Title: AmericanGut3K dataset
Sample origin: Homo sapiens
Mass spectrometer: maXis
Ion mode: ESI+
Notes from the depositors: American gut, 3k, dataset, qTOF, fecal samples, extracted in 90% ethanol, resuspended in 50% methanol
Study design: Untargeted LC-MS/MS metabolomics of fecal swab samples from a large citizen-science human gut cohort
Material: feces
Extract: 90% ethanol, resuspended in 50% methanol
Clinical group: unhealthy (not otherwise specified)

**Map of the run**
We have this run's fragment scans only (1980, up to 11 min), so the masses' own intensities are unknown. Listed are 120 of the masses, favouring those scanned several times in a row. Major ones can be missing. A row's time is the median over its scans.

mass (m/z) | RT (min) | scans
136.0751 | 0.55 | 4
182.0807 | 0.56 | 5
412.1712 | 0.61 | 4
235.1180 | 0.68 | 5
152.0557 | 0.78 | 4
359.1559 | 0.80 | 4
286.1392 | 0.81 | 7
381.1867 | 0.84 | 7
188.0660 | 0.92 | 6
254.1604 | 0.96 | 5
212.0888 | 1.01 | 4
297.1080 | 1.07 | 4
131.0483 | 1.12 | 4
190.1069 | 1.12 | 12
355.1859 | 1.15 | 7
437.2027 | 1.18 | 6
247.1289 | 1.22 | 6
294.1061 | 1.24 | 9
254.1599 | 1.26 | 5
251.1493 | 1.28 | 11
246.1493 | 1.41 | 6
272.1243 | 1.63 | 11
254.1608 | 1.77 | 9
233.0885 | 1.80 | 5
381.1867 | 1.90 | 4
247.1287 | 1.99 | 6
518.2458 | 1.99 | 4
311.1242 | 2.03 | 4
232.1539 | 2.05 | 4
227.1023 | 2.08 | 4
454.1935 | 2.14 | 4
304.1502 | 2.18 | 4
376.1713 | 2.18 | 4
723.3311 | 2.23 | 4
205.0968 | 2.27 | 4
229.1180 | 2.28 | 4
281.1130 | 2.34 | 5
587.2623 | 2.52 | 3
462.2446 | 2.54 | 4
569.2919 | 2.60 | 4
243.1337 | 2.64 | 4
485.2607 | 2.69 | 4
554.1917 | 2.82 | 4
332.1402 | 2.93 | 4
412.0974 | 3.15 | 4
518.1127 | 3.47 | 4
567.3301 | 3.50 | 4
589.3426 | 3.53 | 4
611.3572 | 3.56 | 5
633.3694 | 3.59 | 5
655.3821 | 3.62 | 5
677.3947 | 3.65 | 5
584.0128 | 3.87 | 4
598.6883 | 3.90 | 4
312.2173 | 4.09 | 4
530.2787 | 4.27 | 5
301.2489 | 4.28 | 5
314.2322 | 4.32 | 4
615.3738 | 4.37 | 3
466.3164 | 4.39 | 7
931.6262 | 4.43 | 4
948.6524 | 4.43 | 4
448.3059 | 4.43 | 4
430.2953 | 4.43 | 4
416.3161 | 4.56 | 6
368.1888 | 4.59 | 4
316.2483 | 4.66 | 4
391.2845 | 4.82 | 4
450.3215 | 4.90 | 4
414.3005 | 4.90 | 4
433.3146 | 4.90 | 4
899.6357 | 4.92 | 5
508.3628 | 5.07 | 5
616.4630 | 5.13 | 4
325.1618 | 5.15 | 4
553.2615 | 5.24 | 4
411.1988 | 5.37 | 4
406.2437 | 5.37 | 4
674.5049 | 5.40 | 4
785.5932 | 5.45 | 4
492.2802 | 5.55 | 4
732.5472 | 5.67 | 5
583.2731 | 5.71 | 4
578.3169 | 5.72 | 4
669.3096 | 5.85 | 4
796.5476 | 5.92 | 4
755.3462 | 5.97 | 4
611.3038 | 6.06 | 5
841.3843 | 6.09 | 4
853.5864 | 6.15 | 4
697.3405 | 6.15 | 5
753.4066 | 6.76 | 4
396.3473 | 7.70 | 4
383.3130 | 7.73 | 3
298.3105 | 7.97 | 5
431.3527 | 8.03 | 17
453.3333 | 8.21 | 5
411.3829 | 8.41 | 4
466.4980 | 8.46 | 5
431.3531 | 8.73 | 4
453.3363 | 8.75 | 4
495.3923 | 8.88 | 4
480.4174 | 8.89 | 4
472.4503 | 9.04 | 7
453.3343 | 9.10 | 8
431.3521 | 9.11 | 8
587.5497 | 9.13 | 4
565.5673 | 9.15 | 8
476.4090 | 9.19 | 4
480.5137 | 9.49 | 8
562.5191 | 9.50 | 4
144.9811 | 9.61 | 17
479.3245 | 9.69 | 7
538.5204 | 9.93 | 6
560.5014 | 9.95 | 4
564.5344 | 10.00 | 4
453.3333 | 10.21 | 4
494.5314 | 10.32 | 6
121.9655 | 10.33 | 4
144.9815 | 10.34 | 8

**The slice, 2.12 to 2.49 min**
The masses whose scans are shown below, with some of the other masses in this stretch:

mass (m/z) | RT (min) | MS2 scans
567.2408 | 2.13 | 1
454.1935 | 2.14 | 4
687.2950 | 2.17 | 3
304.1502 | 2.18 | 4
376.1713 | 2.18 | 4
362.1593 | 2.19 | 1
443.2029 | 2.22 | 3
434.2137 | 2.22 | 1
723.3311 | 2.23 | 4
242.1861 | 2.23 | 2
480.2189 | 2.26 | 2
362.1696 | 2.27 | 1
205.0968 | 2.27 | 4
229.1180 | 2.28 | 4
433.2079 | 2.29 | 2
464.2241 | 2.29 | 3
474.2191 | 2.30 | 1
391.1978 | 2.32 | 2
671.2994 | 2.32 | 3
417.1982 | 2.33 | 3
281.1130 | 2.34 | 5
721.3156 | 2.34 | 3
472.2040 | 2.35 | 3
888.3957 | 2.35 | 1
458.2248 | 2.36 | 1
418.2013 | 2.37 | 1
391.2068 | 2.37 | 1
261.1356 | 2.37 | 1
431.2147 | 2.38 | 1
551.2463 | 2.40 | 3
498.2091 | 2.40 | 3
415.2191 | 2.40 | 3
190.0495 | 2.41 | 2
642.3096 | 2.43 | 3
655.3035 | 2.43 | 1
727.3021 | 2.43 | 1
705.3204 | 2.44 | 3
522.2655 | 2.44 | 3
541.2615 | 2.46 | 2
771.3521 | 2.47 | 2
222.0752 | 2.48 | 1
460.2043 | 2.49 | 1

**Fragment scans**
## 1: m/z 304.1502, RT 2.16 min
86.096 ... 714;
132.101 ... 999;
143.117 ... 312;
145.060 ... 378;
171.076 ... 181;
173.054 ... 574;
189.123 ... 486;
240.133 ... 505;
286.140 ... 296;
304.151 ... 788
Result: Likely formula C12H21N3O6 ([M+H]+, ion C12H22N3O6+).
Peaks: 304.151 = C12H22N3O6+ precursor; 286.140 = C12H20N3O5+ loss of H2O; 240.133 = C11H18N3O3+ loss of CH2O2 + H2O; 189.123 = C8H17N2O3+; 173.054 = C6H9N2O4+; 171.076 = C7H11N2O3+; 145.060 = C5H9N2O3+; 143.117 = C7H15N2O+; 132.101 = C6H14NO2+; 86.096 = C5H12N+
Candidates for C12H21N3O6 [M+H]+, with the chance of each: Asp-Gly-Leu, CC(C)CC(NC(=O)CNC(=O)C(N)CC(=O)O)C(=O)O: 0.16; Asp-Gly-Ile, CCC(C)C(NC(=O)CNC(=O)C(N)CC(=O)O)C(=O)O: 0.09; not listed: 0.75

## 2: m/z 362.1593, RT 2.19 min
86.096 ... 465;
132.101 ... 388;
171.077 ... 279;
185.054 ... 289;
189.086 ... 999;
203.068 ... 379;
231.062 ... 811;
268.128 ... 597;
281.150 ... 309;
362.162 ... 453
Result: Likely formula C19H23NO6 ([M+H]+, ion C19H24NO6+). Some main peaks are unassigned, so the spectrum may be mixed.

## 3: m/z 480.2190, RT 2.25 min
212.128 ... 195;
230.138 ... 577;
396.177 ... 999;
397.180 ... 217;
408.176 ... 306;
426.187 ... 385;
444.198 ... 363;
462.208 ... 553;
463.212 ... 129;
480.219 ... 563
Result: Likely formula C19H33N3O11 ([M+H]+, ion C19H34N3O11+).
Peaks: 480.219 = C19H34N3O11+ precursor; 462.208 = C19H32N3O10+ loss of H2O; 444.198 = C19H30N3O9+ loss of 2 H2O; 426.187 = C19H28N3O8+ loss of 3 H2O; 408.176 = C19H26N3O7+; 396.177 = C18H26N3O7+; 230.138 = C11H20NO4+; 212.128 = C11H18NO3+
Candidates for C19H33N3O11 [M+H]+, with the chance of each: CC(C)CC(NCC(=O)C(O)C(O)C(O)CO)C(=O)NC(CC(=O)O)C(=O)NC(C)C(=O)O (in silico): 0.12; not listed: 0.88

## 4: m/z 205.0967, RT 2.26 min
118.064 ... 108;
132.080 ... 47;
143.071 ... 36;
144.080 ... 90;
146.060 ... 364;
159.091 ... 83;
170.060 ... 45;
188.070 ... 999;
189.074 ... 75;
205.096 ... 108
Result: [M+H]+ of Tryptophan (C11H12N2O2); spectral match. c1ccc2[nH]cc(CC(N)C(=O)O)c2c1 Could also be O=C(O)CNCc1c[nH]c2ccccc12.
Peaks: 205.096 = C11H13N2O2+ precursor; 188.070 = C11H10NO2+ loss of NH3; 170.060 = C11H8NO+ loss of H2O + NH3; 159.091 = C10H11N2+ loss of CH2O2; 146.060 = C9H8NO+ loss of C2H5NO; 144.080 = C10H10N+ loss of CH3NO2; 132.080 = C9H10N+ loss of C2H3NO2; 118.064 = C8H8N+ loss of C3H5NO2

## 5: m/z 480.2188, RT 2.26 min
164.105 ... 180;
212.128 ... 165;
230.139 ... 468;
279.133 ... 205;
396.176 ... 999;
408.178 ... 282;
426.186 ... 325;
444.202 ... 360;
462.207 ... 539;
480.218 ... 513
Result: Likely formula C19H33N3O11 ([M+H]+, ion C19H34N3O11+).
Peaks: 480.218 = C19H34N3O11+ precursor; 462.207 = C19H32N3O10+ loss of H2O; 426.186 = C19H28N3O8+ loss of 3 H2O; 396.176 = C18H26N3O7+; 230.139 = C11H20NO4+; 212.128 = C11H18NO3+
Candidates for C19H33N3O11 [M+H]+, with the chance of each: CC(C)CC(NCC(=O)C(O)C(O)C(O)CO)C(=O)NC(CC(=O)O)C(=O)NC(C)C(=O)O (in silico): 0.12; not listed: 0.88

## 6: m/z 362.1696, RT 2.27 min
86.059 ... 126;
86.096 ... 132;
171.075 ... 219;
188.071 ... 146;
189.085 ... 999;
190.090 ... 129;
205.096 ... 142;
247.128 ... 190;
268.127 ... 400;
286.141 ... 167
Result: Low-mass fragments fit 171.075 C7H11N2O3+, 86.096 C5H12N+, 86.059 C4H8NO+.

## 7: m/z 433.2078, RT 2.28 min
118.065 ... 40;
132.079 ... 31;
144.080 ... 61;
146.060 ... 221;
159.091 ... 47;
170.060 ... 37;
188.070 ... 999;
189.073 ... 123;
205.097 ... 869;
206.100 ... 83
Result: Likely formula C21H28N4O6 ([M+H]+, ion C21H29N4O6+).
Peaks: 205.097 = C11H13N2O2+; 188.070 = C11H10NO2+; 159.091 = C10H11N2+; 146.060 = C9H8NO+; 144.080 = C10H10N+; 118.065 = C8H8N+

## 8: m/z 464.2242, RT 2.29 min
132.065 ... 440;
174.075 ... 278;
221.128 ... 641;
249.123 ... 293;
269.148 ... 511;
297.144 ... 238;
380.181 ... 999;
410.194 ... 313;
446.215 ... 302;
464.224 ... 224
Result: Likely formula C19H33N3O10 ([M+H]+, ion C19H34N3O10+).
Peaks: 464.224 = C19H34N3O10+ precursor; 380.181 = C18H26N3O6+; 297.144 = C14H21N2O5+; 269.148 = C13H21N2O4+; 249.123 = C13H17N2O3+; 221.128 = C12H17N2O2+; 174.075 = C7H12NO4+; 132.065 = C5H10NO3+
Candidates for C19H33N3O10 [M+H]+, with the chance of each: CCC(C)C(NC(=O)CNCC(=O)C(O)C(O)C(O)CO)C(=O)N1CC(O)CC1C(=O)O (in silico): 0.05; CC(C)CC(NC(=O)CNCC(=O)C(O)C(O)C(O)CO)C(=O)N1CC(O)CC1C(=O)O (in silico): 0.05; not listed: 0.90

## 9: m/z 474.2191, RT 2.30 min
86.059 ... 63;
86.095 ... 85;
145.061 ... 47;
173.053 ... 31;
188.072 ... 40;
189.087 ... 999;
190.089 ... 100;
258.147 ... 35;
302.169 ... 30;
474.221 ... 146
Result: Composition C19H32N5O9+; not identified further.
Peaks: 474.221 = C19H32N5O9+ precursor; 189.087 = C7H13N2O4+; 145.061 = C5H9N2O3+; 86.095 = C5H12N+; 86.059 = C4H8NO+

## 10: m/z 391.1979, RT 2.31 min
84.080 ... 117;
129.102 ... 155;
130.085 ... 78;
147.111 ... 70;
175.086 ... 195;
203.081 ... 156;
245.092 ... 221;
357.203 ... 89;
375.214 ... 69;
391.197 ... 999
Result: Likely formula C19H26N4O5 ([M+H]+, ion C19H27N4O5+).
Peaks: 391.197 = C19H27N4O5+ precursor; 245.092 = C13H13N2O3+; 203.081 = C11H11N2O2+; 175.086 = C10H11N2O+; 130.085 = C6H12NO2+; 129.102 = C6H13N2O+; 84.080 = C5H10N+
Candidates for C19H26N4O5 [M+H]+, with the chance of each: NCCCCC(NC(=O)CC1NC(=O)C(Cc2ccccc2)NC1=O)C(=O)O (in silico): 0.15; not listed: 0.85

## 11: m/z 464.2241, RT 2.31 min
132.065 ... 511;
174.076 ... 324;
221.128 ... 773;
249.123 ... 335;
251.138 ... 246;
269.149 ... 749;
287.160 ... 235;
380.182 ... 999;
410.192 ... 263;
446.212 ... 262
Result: Likely formula C19H33N3O10 ([M+H]+, ion C19H34N3O10+).
Peaks: 446.212 = C19H32N3O9+ loss of H2O; 410.192 = C19H28N3O7+ loss of 3 H2O; 380.182 = C18H26N3O6+; 287.160 = C13H23N2O5+; 269.149 = C13H21N2O4+; 251.138 = C13H19N2O3+; 249.123 = C13H17N2O3+; 221.128 = C12H17N2O2+; 174.076 = C7H12NO4+; 132.065 = C5H10NO3+
Candidates for C19H33N3O10 [M+H]+, with the chance of each: CCC(C)C(NC(=O)CNCC(=O)C(O)C(O)C(O)CO)C(=O)N1CC(O)CC1C(=O)O (in silico): 0.05; CC(C)CC(NC(=O)CNCC(=O)C(O)C(O)C(O)CO)C(=O)N1CC(O)CC1C(=O)O (in silico): 0.05; not listed: 0.90

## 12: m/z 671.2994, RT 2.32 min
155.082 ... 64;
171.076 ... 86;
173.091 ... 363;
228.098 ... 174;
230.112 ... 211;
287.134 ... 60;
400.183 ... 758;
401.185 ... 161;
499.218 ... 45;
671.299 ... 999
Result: Candidate ion formulas, none certain: C31H47N2O14+, score 0.39; C35H47N2O9S+, score 0.15.

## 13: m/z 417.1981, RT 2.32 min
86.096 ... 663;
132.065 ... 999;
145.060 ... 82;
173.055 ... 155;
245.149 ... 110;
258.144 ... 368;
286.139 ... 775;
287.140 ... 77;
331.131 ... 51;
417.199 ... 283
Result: Likely formula C17H28N4O8 ([M+H]+, ion C17H29N4O8+).
Peaks: 417.199 = C17H29N4O8+ precursor; 286.139 = C12H20N3O5+; 258.144 = C11H20N3O4+; 245.149 = C11H21N2O4+; 173.055 = C6H9N2O4+; 145.060 = C5H9N2O3+; 132.065 = C5H10NO3+; 86.096 = C5H12N+
Candidates for C17H28N4O8 [M+H]+, with the chance of each: CCC(C)C(NC(=O)C(CC(=O)O)NC(=O)CN)C(=O)N1CC(O)CC1C(=O)O (in silico): 0.07; CC(C)CC(NC(=O)CNC(=O)C(N)CC(=O)O)C(=O)N1CC(O)CC1C(=O)O (in silico): 0.07; CCC(C)C(NC(=O)CNC(=O)C(N)CC(=O)O)C(=O)N1CC(O)CC1C(=O)O (in silico): 0.04; not listed: 0.82

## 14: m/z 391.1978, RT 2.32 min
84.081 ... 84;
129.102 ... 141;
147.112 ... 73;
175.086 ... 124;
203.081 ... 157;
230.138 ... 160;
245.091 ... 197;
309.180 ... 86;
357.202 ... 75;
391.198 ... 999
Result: Likely formula C19H26N4O5 ([M+H]+, ion C19H27N4O5+).
Peaks: 309.180 = C16H25N2O4+ loss of C3H2N2O; 245.091 = C13H13N2O3+; 230.138 = C11H20NO4+; 203.081 = C11H11N2O2+; 175.086 = C10H11N2O+; 147.112 = C6H15N2O2+; 129.102 = C6H13N2O+; 84.081 = C5H10N+
Candidates for C19H26N4O5 [M+H]+, with the chance of each: NCCCCC(NC(=O)CC1NC(=O)C(Cc2ccccc2)NC1=O)C(=O)O (in silico): 0.15; not listed: 0.85

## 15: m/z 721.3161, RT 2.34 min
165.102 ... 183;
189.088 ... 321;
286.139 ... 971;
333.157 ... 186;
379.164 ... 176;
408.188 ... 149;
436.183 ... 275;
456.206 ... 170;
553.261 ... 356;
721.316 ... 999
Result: Likely formula C31H44N8O12 ([M+H]+, ion C31H45N8O12+).
Peaks: 721.316 = C31H45N8O12+ precursor; 189.088 = C8H9N6+; 165.102 = C9H13N2O+
Candidates for C31H44N8O12 [M+H]+, with the chance of each: O=C(O)CNC(=O)C1CC(O)CN1C(=O)C1CCCN1C(=O)CNC(=O)C1CC(O)CN1C(=O)C1CCCN1C(=O)CNC(=O)C1CCC(=O)N1 (in silico): 0.10; not listed: 0.90

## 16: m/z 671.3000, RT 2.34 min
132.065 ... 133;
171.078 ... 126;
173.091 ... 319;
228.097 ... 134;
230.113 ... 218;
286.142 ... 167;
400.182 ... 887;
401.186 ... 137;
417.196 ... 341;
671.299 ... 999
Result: Low-mass fragments fit 132.065 C5H10NO3+.

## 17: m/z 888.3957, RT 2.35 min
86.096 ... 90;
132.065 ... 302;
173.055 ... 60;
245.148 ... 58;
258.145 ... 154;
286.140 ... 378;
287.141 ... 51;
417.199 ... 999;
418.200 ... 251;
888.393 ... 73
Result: Low-mass fragments fit 132.065 C5H10NO3+, 86.096 C5H12N+.

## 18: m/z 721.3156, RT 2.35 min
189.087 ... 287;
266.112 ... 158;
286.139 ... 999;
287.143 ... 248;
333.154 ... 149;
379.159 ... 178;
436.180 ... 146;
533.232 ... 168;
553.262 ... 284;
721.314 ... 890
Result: Likely formula C31H44N8O12 ([M+H]+, ion C31H45N8O12+).
Candidates for C31H44N8O12 [M+H]+, with the chance of each: O=C(O)CNC(=O)C1CC(O)CN1C(=O)C1CCCN1C(=O)CNC(=O)C1CC(O)CN1C(=O)C1CCCN1C(=O)CNC(=O)C1CCC(=O)N1 (in silico): 0.10; not listed: 0.90

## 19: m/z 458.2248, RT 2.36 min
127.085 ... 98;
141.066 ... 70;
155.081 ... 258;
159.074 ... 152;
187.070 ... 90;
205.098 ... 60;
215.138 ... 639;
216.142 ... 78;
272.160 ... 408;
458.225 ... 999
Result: Best ion formula, uncertain: C19H32N5O8+.
Peaks: 458.225 = C19H32N5O8+ precursor; 272.160 = C12H22N3O4+; 215.138 = C10H19N2O3+; 187.070 = C7H11N2O4+; 155.081 = C7H11N2O2+; 127.085 = C6H11N2O+

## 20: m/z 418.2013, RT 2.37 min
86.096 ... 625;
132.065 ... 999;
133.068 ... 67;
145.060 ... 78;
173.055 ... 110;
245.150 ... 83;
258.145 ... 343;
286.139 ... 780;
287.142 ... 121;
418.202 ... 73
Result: Likely formula C17H28N4O8 ([M+H]+, ion C17H29N4O8+). The selected precursor is its M+1 isotope peak.

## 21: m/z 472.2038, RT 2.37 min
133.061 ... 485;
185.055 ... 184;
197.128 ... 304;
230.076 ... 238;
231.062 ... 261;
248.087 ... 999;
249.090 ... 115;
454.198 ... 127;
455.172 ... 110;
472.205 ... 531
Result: Candidate ion formulas, none certain: C22H31N3NaO7+, score 0.13.

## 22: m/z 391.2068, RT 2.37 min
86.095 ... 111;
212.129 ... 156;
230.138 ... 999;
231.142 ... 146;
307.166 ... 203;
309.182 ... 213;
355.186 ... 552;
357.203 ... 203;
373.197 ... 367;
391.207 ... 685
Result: Likely formula C17H30N2O8 ([M+H]+, ion C17H31N2O8+).
Peaks: 373.197 = C17H29N2O7+ loss of H2O; 355.186 = C17H27N2O6+ loss of 2 H2O; 230.138 = C11H20NO4+; 212.129 = C14H16N2+•; 86.095 = C5H12N+

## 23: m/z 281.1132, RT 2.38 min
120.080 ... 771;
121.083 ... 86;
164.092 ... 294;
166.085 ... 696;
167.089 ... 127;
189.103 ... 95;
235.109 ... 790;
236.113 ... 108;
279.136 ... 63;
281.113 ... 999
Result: Composition C13H17N2O5+; not identified further. This scan alone may not settle the call.

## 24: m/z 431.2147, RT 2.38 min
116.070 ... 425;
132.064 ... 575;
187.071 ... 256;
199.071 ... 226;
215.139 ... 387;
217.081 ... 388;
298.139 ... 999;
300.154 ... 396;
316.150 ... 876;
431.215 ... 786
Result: Likely formula C18H30N4O8 ([M+H]+, ion C18H31N4O8+).
Peaks: 431.215 = C18H31N4O8+ precursor; 316.150 = C13H22N3O6+; 300.154 = C13H22N3O5+; 298.139 = C13H20N3O5+; 217.081 = C8H13N2O5+; 215.139 = C10H19N2O3+; 199.071 = C8H11N2O4+; 187.071 = C7H11N2O4+; 132.064 = C5H10NO3+; 116.070 = C5H10NO2+

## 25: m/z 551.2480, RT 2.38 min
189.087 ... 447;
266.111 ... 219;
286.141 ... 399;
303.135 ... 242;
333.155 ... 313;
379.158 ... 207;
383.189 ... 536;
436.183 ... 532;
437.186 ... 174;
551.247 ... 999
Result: No confident match or formula.

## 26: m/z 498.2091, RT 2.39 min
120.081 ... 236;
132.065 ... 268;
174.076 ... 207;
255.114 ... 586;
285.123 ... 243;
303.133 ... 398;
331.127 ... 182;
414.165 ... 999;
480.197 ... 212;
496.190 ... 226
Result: Best ion formula, uncertain: C22H32N3O10+.
Peaks: 480.197 = C22H30N3O9+ loss of H2O; 414.165 = C21H24N3O6+; 331.127 = C17H19N2O5+; 303.133 = C16H19N2O4+; 285.123 = C16H17N2O3+; 174.076 = C7H12NO4+; 132.065 = C5H10NO3+; 120.081 = C8H10N+

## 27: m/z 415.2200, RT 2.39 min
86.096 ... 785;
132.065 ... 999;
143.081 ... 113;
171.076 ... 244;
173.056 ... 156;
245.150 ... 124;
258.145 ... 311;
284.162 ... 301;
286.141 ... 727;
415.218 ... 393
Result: Likely formula C18H30N4O7 ([M+H]+, ion C18H31N4O7+). This scan alone may not settle the call.
Peaks: 415.218 = C18H31N4O7+ precursor; 258.145 = C11H20N3O4+; 245.150 = C11H21N2O4+; 173.056 = C6H9N2O4+; 171.076 = C7H11N2O3+; 143.081 = C6H11N2O2+; 132.065 = C5H10NO3+; 86.096 = C5H12N+
Candidates for C18H30N4O7 [M+H]+, with the chance of each: CC(C)CC(NC(=O)CNC(=O)C1CC(O)CN1)C(=O)N1CC(O)CC1C(=O)O (in silico): 0.07; CC(=O)NC(C)C(=O)NCC(=O)NC(CC(C)C)C(=O)N1CC(O)CC1C(=O)O (in silico): 0.03; not listed: 0.90

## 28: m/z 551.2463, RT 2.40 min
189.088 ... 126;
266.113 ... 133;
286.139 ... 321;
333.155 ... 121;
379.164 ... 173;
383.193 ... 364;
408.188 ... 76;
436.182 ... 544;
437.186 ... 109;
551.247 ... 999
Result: No annotation.

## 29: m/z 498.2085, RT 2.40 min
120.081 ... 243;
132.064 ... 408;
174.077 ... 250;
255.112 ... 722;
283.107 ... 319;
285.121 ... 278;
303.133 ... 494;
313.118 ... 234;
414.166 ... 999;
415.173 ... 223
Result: Best ion formula, uncertain: C22H32N3O10+.
Peaks: 415.173 = C21H25N3O6+•; 414.166 = C21H24N3O6+; 303.133 = C16H19N2O4+; 285.121 = C16H17N2O3+; 255.112 = C15H15N2O2+; 174.077 = C10H10N2O+•; 132.064 = C5H10NO3+; 120.081 = C8H10N+

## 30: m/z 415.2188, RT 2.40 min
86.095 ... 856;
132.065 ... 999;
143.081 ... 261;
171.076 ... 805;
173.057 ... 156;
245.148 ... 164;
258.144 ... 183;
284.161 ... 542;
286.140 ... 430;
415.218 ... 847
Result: Likely formula C18H30N4O7 ([M+H]+, ion C18H31N4O7+).
Peaks: 415.218 = C18H31N4O7+ precursor; 258.144 = C11H20N3O4+; 245.148 = C11H21N2O4+; 173.057 = C9H7N3O+•; 171.076 = C7H11N2O3+; 143.081 = C6H11N2O2+; 132.065 = C5H10NO3+; 86.095 = C5H12N+
Candidates for C18H30N4O7 [M+H]+, with the chance of each: CC(C)CC(NC(=O)CNC(=O)C1CC(O)CN1)C(=O)N1CC(O)CC1C(=O)O (in silico): 0.07; CC(=O)NC(C)C(=O)NCC(=O)NC(CC(C)C)C(=O)N1CC(O)CC1C(=O)O (in silico): 0.03; not listed: 0.90

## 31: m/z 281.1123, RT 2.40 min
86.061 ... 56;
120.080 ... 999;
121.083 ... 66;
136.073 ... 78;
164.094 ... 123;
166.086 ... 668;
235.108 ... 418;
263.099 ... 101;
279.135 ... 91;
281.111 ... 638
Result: Composition C13H17N2O5+; not identified further.
Peaks: 281.111 = C13H17N2O5+ precursor; 235.108 = C12H15N2O3+ loss of CH2O2; 166.086 = C9H12NO2+; 164.094 = C9H12N2O+•; 120.080 = C8H10N+

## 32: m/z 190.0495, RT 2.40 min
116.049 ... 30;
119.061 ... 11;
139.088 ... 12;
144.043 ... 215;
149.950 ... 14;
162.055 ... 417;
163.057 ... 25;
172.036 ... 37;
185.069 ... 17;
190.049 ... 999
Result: [M+H]+ of C10H7NO3; best candidate, uncertain: Kynurenic acid, O=C(O)c1cc(=O)c2ccccc2[nH]1. This scan alone may not settle the call.
Peaks: 190.049 = C10H8NO3+ precursor; 162.055 = C9H8NO2+ loss of CO; 144.043 = C9H6NO+ loss of CH2O2; 116.049 = C8H6N+ loss of C2H2O3
Candidates for C10H7NO3 [M+H]+, with the chance of each: Kynurenic acid, O=C(O)c1cc(=O)c2ccccc2[nH]1: 0.54; 8-hydroxy-2-quinolinecarboxylic acid, O=C(O)c1ccc2cccc(O)c2n1: 0.10; not listed: 0.36

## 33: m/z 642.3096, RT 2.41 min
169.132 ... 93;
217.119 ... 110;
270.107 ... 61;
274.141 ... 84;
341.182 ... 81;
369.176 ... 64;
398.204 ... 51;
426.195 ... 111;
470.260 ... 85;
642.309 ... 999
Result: Likely formula C27H43N7O11 ([M+H]+, ion C27H44N7O11+).
Peaks: 642.309 = C27H44N7O11+ precursor; 169.132 = C9H17N2O+

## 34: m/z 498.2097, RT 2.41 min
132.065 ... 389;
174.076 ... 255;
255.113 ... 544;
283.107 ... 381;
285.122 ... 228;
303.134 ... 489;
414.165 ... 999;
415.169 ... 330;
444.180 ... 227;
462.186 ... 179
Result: Best ion formula, uncertain: C22H32N3O10+.
Peaks: 462.186 = C22H28N3O8+ loss of 2 H2O; 414.165 = C21H24N3O6+; 303.134 = C16H19N2O4+; 285.122 = C16H17N2O3+; 255.113 = C15H15N2O2+; 174.076 = C7H12NO4+; 132.065 = C5H10NO3+

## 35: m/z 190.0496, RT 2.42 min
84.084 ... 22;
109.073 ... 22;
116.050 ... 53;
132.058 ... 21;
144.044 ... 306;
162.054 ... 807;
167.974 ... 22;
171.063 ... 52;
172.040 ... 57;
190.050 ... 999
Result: [M+H]+ of C10H7NO3, probably Kynurenic acid, O=C(O)c1cc(=O)c2ccccc2[nH]1.
Peaks: 190.050 = C10H8NO3+ precursor; 162.054 = C9H8NO2+ loss of CO; 144.044 = C9H6NO+ loss of CH2O2
Candidates for C10H7NO3 [M+H]+, with the chance of each: Kynurenic acid, O=C(O)c1cc(=O)c2ccccc2[nH]1: 0.78; 8-hydroxy-2-quinolinecarboxylic acid, O=C(O)c1ccc2cccc(O)c2n1: 0.05; not listed: 0.17

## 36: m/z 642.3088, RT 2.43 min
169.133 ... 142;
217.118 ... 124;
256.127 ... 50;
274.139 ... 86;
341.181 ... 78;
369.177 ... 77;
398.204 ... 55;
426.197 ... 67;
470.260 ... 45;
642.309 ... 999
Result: Likely formula C27H43N7O11 ([M+H]+, ion C27H44N7O11+).
Peaks: 642.309 = C27H44N7O11+ precursor; 256.127 = C11H18N3O4+; 169.133 = C9H17N2O+

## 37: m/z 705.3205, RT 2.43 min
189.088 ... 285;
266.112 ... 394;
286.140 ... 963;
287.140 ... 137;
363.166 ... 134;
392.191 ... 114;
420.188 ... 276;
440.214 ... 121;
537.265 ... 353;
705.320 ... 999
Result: Likely formula C31H44N8O11 ([M+H]+, ion C31H45N8O11+).
Peaks: 705.320 = C31H45N8O11+ precursor; 266.112 = C12H16N3O4+; 189.088 = C8H9N6+

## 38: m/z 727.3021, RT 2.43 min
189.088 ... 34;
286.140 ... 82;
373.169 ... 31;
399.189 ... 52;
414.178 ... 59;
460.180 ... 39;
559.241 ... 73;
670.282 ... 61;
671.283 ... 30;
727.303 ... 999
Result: Comes out with scan 37, and the two masses fit one molecule, C31H44N8O11, as [M+H]+ there and [M+Na]+ here. That would make the ion C31H44N8NaO11+.

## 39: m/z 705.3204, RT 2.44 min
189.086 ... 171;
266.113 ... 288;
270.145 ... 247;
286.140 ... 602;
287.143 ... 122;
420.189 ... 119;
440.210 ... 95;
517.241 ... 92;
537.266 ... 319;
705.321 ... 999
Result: Likely formula C31H44N8O11 ([M+H]+, ion C31H45N8O11+).
Peaks: 705.321 = C31H45N8O11+ precursor; 420.189 = C24H26N3O4+; 189.086 = C7H13N2O4+

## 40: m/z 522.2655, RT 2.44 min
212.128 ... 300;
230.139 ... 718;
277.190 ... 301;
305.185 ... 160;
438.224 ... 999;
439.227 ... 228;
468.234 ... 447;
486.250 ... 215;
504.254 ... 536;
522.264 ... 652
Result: Best ion formula, uncertain: C22H40N3O11+.
Peaks: 522.264 = C22H40N3O11+ precursor; 504.254 = C22H38N3O10+ loss of H2O; 468.234 = C22H34N3O8+ loss of 3 H2O; 438.224 = C21H32N3O7+; 277.190 = C16H25N2O2+; 230.139 = C11H20NO4+; 212.128 = C11H18NO3+

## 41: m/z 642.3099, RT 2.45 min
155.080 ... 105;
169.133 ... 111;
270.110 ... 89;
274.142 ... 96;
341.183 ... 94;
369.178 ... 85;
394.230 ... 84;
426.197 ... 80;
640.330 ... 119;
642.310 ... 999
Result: Likely formula C27H43N7O11 ([M+H]+, ion C27H44N7O11+). This scan alone may not settle the call.
Peaks: 642.310 = C27H44N7O11+ precursor; 369.178 = C21H25N2O4+; 341.183 = C20H25N2O3+; 274.142 = C16H20NO3+; 270.110 = C16H16NO3+; 169.133 = C9H17N2O+; 155.080 = C5H9N5O+•

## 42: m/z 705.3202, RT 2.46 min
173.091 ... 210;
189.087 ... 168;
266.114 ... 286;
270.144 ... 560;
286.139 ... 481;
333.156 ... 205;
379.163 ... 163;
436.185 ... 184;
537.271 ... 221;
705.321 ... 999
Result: Best ion formula, uncertain: C31H45N8O11+.
Peaks: 705.321 = C31H45N8O11+ precursor; 436.185 = C24H26N3O5+; 266.114 = C13H12N7+; 173.091 = C7H13N2O3+

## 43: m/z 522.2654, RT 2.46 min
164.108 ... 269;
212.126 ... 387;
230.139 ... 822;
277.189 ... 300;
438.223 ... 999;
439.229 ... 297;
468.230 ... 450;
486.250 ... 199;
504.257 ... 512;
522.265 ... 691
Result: Best ion formula, uncertain: C22H40N3O11+.
Peaks: 522.265 = C22H40N3O11+ precursor; 468.230 = C22H34N3O8+ loss of 3 H2O; 438.223 = C21H32N3O7+; 277.189 = C16H25N2O2+; 230.139 = C11H20NO4+; 212.126 = C11H18NO3+

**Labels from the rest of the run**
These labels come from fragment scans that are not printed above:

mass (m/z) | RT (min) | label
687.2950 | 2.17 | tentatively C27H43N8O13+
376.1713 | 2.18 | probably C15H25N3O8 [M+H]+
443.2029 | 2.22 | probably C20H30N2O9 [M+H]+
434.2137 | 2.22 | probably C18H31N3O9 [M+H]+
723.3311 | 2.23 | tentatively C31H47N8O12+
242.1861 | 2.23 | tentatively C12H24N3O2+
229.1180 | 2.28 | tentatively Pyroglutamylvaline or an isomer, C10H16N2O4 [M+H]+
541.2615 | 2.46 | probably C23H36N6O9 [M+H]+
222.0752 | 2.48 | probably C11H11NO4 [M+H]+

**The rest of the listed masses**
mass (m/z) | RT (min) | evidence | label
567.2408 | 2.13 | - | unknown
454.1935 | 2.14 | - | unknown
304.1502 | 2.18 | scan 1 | probably C12H21N3O6 [M+H]+
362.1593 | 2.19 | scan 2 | probably C19H23NO6 [M+H]+ (the spectrum may be mixed)
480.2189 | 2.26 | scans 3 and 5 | probably C19H33N3O11 [M+H]+
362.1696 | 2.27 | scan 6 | unknown
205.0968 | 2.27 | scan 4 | putatively Tryptophan or an isomer, C11H12N2O2 [M+H]+
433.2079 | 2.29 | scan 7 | probably C21H28N4O6 [M+H]+
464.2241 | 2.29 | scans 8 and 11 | probably C19H33N3O10 [M+H]+
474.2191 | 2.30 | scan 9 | C19H32N5O9+
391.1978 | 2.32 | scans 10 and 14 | probably C19H26N4O5 [M+H]+
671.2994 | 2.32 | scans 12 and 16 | unknown
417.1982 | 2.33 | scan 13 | probably C17H28N4O8 [M+H]+
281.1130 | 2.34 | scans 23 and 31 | probably C13H17N2O5+
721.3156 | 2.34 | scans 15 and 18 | probably C31H44N8O12 [M+H]+
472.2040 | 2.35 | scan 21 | unknown
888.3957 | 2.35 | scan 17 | unknown
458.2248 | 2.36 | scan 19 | tentatively C19H32N5O8+
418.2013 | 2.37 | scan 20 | perhaps an isotope peak of C17H29N4O8+
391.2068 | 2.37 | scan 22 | probably C17H30N2O8 [M+H]+
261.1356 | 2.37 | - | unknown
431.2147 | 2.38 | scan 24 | probably C18H30N4O8 [M+H]+
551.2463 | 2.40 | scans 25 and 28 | unknown
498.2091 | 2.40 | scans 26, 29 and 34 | tentatively C22H32N3O10+
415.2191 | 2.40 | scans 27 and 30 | probably C18H30N4O7 [M+H]+
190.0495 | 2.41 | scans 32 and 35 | likely Kynurenic acid, C10H7NO3 [M+H]+
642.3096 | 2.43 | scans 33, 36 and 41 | probably C27H43N7O11 [M+H]+
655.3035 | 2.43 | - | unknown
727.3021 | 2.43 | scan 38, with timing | probably [M+Na]+ of the molecule that gives 705.3204 (C31H44N8O11)
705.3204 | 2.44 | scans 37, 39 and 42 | probably C31H44N8O11 [M+H]+
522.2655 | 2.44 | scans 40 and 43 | tentatively C22H40N3O11+
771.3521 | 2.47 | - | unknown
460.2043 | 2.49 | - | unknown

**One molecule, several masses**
- At 2.44 min, 2 masses probably come from one molecule, C31H44N8O11: 705.3204 [M+H]+ and 727.3021 [M+Na]+.